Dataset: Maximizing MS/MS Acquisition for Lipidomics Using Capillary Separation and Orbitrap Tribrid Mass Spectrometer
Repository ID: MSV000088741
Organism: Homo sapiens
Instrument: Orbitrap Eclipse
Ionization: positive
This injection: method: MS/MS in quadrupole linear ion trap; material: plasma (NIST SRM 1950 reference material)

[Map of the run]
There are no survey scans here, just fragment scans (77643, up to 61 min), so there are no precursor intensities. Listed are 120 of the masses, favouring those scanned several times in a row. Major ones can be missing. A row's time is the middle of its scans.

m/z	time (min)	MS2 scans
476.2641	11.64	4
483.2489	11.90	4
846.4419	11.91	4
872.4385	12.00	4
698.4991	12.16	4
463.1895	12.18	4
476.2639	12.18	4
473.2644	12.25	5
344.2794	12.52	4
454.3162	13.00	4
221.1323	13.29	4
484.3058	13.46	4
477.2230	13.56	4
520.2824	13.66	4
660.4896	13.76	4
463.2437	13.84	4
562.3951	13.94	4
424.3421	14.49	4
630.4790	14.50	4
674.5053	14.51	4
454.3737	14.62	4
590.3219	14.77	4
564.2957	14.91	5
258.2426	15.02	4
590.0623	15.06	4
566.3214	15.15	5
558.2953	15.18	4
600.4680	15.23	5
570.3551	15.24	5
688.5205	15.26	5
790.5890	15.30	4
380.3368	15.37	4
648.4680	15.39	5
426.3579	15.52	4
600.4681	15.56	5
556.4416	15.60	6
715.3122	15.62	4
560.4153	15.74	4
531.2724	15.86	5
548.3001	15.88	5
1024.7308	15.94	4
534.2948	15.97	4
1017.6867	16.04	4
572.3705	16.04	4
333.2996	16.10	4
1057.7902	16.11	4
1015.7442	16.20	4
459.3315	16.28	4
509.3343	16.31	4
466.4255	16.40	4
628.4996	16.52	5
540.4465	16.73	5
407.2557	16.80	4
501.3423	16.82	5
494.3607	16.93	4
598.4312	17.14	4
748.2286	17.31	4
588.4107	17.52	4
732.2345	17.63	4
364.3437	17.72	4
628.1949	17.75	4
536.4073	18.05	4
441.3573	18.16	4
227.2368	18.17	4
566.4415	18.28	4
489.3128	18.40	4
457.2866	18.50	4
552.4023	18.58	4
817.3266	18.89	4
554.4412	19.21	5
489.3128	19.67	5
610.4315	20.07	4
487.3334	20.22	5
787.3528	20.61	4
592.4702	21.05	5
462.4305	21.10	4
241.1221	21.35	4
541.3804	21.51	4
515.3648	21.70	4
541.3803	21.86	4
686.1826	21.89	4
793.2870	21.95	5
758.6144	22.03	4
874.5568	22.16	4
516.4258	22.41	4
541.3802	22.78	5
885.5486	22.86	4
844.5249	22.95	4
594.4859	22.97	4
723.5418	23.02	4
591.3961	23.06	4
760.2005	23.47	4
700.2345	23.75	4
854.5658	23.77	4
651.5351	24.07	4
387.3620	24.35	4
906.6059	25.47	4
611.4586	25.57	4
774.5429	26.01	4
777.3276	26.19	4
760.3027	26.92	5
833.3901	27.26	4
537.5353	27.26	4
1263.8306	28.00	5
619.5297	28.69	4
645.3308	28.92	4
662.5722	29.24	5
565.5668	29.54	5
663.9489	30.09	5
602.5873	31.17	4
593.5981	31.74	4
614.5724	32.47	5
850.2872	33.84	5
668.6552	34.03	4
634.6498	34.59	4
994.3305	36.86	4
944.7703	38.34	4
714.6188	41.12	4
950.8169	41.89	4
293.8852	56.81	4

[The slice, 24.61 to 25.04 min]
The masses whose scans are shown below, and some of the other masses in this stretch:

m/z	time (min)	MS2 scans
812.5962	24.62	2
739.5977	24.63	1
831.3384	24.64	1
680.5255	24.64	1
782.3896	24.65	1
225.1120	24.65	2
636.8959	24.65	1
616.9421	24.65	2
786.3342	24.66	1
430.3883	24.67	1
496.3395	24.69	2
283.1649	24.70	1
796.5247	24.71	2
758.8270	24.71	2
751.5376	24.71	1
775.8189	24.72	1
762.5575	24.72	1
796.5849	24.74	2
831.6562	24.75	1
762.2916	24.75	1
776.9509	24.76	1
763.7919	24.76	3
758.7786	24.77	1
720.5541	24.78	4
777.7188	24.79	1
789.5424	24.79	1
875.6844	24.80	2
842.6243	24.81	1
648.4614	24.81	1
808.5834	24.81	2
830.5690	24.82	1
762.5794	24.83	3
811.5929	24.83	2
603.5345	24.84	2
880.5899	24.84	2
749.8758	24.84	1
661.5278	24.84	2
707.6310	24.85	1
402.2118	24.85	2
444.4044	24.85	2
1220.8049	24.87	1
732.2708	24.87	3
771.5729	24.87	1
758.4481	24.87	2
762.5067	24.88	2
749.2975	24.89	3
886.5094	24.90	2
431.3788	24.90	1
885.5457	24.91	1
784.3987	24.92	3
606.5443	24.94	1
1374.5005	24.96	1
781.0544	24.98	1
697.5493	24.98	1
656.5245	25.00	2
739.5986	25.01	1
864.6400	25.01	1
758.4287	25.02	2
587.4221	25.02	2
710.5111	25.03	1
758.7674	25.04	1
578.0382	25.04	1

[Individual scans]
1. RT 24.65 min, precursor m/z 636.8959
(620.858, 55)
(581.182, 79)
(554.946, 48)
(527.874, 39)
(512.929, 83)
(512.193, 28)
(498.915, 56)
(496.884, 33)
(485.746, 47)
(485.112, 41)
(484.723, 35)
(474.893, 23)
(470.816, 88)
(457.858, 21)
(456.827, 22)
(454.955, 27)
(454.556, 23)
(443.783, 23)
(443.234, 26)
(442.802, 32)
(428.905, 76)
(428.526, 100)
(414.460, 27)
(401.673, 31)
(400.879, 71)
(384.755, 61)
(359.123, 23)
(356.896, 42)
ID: Likely inorganic or metal-containing ion.

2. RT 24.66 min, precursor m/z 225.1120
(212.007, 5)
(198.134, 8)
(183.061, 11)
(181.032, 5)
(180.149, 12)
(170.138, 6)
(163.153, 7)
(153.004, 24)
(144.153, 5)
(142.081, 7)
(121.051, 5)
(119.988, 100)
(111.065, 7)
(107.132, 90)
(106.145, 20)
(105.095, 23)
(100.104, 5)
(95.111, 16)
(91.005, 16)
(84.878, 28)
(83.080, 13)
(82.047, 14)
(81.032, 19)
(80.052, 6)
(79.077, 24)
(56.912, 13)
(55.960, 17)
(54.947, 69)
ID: Composition C12H17O4+; not identified further. A better scan would help confirm this. Some main peaks are unassigned, so the spectrum may be mixed.

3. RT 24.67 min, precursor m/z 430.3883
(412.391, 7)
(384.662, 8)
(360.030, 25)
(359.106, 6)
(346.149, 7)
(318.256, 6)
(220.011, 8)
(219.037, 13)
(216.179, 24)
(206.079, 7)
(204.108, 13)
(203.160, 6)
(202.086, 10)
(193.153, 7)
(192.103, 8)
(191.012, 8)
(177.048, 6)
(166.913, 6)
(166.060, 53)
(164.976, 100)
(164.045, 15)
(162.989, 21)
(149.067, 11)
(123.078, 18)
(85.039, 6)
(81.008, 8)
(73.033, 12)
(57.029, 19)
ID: No confident formula. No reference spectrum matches.

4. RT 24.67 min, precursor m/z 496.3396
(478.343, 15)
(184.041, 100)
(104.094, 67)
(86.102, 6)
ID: Best ion formula, uncertain: C24H51NO7P+. A better scan would help confirm this.

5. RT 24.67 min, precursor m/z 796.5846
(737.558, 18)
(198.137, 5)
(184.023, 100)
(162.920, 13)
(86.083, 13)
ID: Best ion formula, uncertain: C45H83NO8P+.
Peak formulas, by exact mass:
- 184.023: C7H6NO5+

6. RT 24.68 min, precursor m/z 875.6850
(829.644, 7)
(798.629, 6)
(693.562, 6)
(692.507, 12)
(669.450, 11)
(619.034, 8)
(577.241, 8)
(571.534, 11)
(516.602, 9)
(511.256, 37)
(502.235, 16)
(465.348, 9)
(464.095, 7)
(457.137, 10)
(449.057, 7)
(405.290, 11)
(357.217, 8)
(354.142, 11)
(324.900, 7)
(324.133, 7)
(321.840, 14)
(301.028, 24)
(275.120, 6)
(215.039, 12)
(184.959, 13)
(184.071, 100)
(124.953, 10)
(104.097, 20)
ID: Best ion formula, uncertain: C48H96N2O9P+.

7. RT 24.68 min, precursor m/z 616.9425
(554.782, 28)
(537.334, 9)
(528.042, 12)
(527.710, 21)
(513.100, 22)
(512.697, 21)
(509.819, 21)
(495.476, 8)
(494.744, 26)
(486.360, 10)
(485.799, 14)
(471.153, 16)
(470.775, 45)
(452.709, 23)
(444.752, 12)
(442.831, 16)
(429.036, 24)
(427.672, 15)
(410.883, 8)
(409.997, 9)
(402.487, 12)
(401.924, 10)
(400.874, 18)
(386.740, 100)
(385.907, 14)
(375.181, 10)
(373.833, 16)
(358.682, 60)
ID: Likely inorganic or metal-containing ion.

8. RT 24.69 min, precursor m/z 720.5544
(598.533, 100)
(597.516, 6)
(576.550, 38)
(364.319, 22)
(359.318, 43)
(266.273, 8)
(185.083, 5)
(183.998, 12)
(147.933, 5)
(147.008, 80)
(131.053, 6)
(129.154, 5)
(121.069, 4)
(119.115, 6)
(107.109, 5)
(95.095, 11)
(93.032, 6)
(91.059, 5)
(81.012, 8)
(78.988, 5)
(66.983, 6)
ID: Best ion formula, uncertain: C39H79NO8P+. A better scan would help confirm this.

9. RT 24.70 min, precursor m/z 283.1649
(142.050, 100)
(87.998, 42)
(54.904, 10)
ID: Best ion formula, uncertain: C14H23N2O4+. A better scan would help confirm this.
Chance of each structure for C7H11NO2 [2M+H]+:
- 1-morpholin-4-ylprop-2-en-1-one, C=CC(=O)N1CCOCC1, p=0.24
- none of these, p=0.76
Peak formulas, by exact mass:
- 142.050: C6H8NO3+

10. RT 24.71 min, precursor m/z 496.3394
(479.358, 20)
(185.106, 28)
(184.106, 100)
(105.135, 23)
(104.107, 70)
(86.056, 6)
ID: Composition C24H51NO7P+; not identified further. A better scan would help confirm this. Some main peaks are unassigned, so the spectrum may be mixed.

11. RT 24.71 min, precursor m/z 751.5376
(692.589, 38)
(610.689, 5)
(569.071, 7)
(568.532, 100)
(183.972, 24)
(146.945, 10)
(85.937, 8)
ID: Best ion formula, uncertain: C42H76N2O7P+. Another ion of the same compound would help confirm this.

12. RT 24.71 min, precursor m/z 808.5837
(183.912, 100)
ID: Best ion formula, uncertain: C46H83NO8P+. A better scan would help confirm this. Some main peaks are unassigned, so the spectrum may be mixed.

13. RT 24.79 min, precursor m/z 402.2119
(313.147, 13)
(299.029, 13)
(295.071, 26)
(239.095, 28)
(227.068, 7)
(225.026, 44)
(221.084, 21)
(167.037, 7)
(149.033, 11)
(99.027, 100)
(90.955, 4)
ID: Best ion formula, uncertain: C19H32NO8+. A better scan would help confirm this. Some main peaks are unassigned, so the spectrum may be mixed.

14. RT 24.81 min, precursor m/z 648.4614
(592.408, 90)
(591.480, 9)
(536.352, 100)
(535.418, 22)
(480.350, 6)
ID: Best ion formula, uncertain: C42H64O3P+. The selected precursor is its M+1 isotope peak.

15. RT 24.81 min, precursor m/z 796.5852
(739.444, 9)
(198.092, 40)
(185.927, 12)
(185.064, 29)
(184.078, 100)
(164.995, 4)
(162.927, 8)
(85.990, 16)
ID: Composition C45H83NO8P+; not identified further. Some main peaks are unassigned, so the spectrum may be mixed.

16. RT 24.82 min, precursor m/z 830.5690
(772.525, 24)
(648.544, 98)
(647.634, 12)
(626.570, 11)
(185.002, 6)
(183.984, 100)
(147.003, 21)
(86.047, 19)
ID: Best ion formula, uncertain: C46H82NNaO8P+. A better scan would help confirm this.

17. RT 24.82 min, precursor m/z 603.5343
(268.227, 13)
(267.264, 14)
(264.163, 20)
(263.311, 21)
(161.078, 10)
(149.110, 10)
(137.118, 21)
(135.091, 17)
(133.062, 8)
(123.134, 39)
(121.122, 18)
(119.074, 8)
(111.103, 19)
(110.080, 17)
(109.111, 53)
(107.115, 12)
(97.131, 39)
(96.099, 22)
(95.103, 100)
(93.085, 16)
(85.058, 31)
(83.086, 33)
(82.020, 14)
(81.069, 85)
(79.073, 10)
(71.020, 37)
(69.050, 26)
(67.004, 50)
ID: Best ion formula, uncertain: C39H71O4+. Some main peaks are unassigned, so the spectrum may be mixed.

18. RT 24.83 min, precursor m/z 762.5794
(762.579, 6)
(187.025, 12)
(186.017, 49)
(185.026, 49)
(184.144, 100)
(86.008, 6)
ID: Best ion formula, uncertain: C45H81NO6P+. Another ion of the same compound would help confirm this.

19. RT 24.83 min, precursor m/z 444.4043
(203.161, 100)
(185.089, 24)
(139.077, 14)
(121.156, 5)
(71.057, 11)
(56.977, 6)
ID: Composition C26H54NO4+; not identified further. A better scan would help confirm this. Some main peaks are unassigned, so the spectrum may be mixed.

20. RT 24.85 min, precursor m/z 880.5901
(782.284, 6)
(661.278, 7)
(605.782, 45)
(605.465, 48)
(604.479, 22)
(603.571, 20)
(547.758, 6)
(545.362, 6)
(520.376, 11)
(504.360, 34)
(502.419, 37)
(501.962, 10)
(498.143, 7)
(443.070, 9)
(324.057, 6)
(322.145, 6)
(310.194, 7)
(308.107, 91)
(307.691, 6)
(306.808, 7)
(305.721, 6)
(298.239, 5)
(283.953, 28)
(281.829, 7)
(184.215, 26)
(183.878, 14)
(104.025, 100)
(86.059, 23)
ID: Best ion formula, uncertain: C45H87NO13P+. Another ion of the same compound would help confirm this.
Peak formulas, by exact mass:
- 308.107: C22H14NO+
- 520.376: C27H55NO6P+
- 603.571: C40H75O3+
- 605.465: C36H63NO6+•

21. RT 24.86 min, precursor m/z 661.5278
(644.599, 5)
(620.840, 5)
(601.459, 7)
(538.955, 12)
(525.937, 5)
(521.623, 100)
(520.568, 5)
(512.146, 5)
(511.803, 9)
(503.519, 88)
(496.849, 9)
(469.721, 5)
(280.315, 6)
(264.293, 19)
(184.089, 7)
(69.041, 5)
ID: Composition C36H74N2O6P+; not identified further. A better scan would help confirm this. Some main peaks are unassigned, so the spectrum may be mixed.

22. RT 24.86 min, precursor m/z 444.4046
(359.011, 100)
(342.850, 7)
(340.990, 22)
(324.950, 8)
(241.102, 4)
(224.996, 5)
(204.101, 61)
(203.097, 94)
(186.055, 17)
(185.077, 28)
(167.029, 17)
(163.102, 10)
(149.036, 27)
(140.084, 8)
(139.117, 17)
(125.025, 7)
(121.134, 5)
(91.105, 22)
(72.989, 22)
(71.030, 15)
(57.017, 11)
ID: Best ion formula, uncertain: C26H54NO4+. Some main peaks are unassigned, so the spectrum may be mixed.

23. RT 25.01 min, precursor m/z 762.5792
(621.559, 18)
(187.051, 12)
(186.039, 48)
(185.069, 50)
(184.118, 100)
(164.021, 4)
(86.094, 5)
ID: Best ion formula, uncertain: C45H81NO6P+. Another ion of the same compound would help confirm this.

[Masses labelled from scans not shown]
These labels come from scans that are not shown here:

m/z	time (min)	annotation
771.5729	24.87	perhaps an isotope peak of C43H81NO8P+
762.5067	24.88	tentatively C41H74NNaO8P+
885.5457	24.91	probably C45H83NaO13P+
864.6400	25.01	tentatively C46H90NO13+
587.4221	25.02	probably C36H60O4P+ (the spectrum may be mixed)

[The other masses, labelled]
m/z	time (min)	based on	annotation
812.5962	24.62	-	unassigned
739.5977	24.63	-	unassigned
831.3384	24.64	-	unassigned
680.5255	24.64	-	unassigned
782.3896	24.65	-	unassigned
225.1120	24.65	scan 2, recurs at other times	probably C12H17O4+ (the spectrum may be mixed) (perhaps background, or a peak's tail)
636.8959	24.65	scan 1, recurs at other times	probably an inorganic or metal-containing ion (perhaps background, or a peak's tail)
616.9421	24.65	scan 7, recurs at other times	probably an inorganic or metal-containing ion (perhaps background, or a peak's tail)
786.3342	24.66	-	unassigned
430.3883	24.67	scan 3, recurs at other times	unassigned (perhaps background, or a peak's tail)
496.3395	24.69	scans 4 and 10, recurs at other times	tentatively C24H51NO7P+ (perhaps background, or a peak's tail)
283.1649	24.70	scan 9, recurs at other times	tentatively C14H23N2O4+ (perhaps background, or a peak's tail)
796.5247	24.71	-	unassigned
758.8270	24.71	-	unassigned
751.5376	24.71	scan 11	tentatively C42H76N2O7P+
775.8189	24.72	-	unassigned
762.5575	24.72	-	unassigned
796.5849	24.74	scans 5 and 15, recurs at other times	tentatively C45H83NO8P+ (perhaps background, or a peak's tail)
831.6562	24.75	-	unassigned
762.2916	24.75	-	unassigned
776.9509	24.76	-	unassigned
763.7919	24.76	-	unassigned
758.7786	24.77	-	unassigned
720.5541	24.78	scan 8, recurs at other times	tentatively C39H79NO8P+ (perhaps background, or a peak's tail)
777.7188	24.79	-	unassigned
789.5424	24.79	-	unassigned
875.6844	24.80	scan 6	tentatively C48H96N2O9P+
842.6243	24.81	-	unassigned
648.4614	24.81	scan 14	perhaps an isotope peak of C42H64O3P+
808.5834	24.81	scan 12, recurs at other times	tentatively C46H83NO8P+ (the spectrum may be mixed) (perhaps background, or a peak's tail)
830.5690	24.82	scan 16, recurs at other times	tentatively C46H82NNaO8P+ (perhaps background, or a peak's tail)
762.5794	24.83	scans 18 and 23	tentatively C45H81NO6P+
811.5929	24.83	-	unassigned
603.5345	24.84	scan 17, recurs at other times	tentatively C39H71O4+ (the spectrum may be mixed) (perhaps background, or a peak's tail)
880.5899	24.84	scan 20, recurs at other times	tentatively C45H87NO13P+ (perhaps background, or a peak's tail)
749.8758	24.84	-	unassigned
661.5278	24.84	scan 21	probably C36H74N2O6P+ (the spectrum may be mixed)
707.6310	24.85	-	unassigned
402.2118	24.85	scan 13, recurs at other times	tentatively C19H32NO8+ (the spectrum may be mixed) (perhaps background, or a peak's tail)
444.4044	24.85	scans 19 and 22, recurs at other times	probably C26H54NO4+ (the spectrum may be mixed) (perhaps background, or a peak's tail)
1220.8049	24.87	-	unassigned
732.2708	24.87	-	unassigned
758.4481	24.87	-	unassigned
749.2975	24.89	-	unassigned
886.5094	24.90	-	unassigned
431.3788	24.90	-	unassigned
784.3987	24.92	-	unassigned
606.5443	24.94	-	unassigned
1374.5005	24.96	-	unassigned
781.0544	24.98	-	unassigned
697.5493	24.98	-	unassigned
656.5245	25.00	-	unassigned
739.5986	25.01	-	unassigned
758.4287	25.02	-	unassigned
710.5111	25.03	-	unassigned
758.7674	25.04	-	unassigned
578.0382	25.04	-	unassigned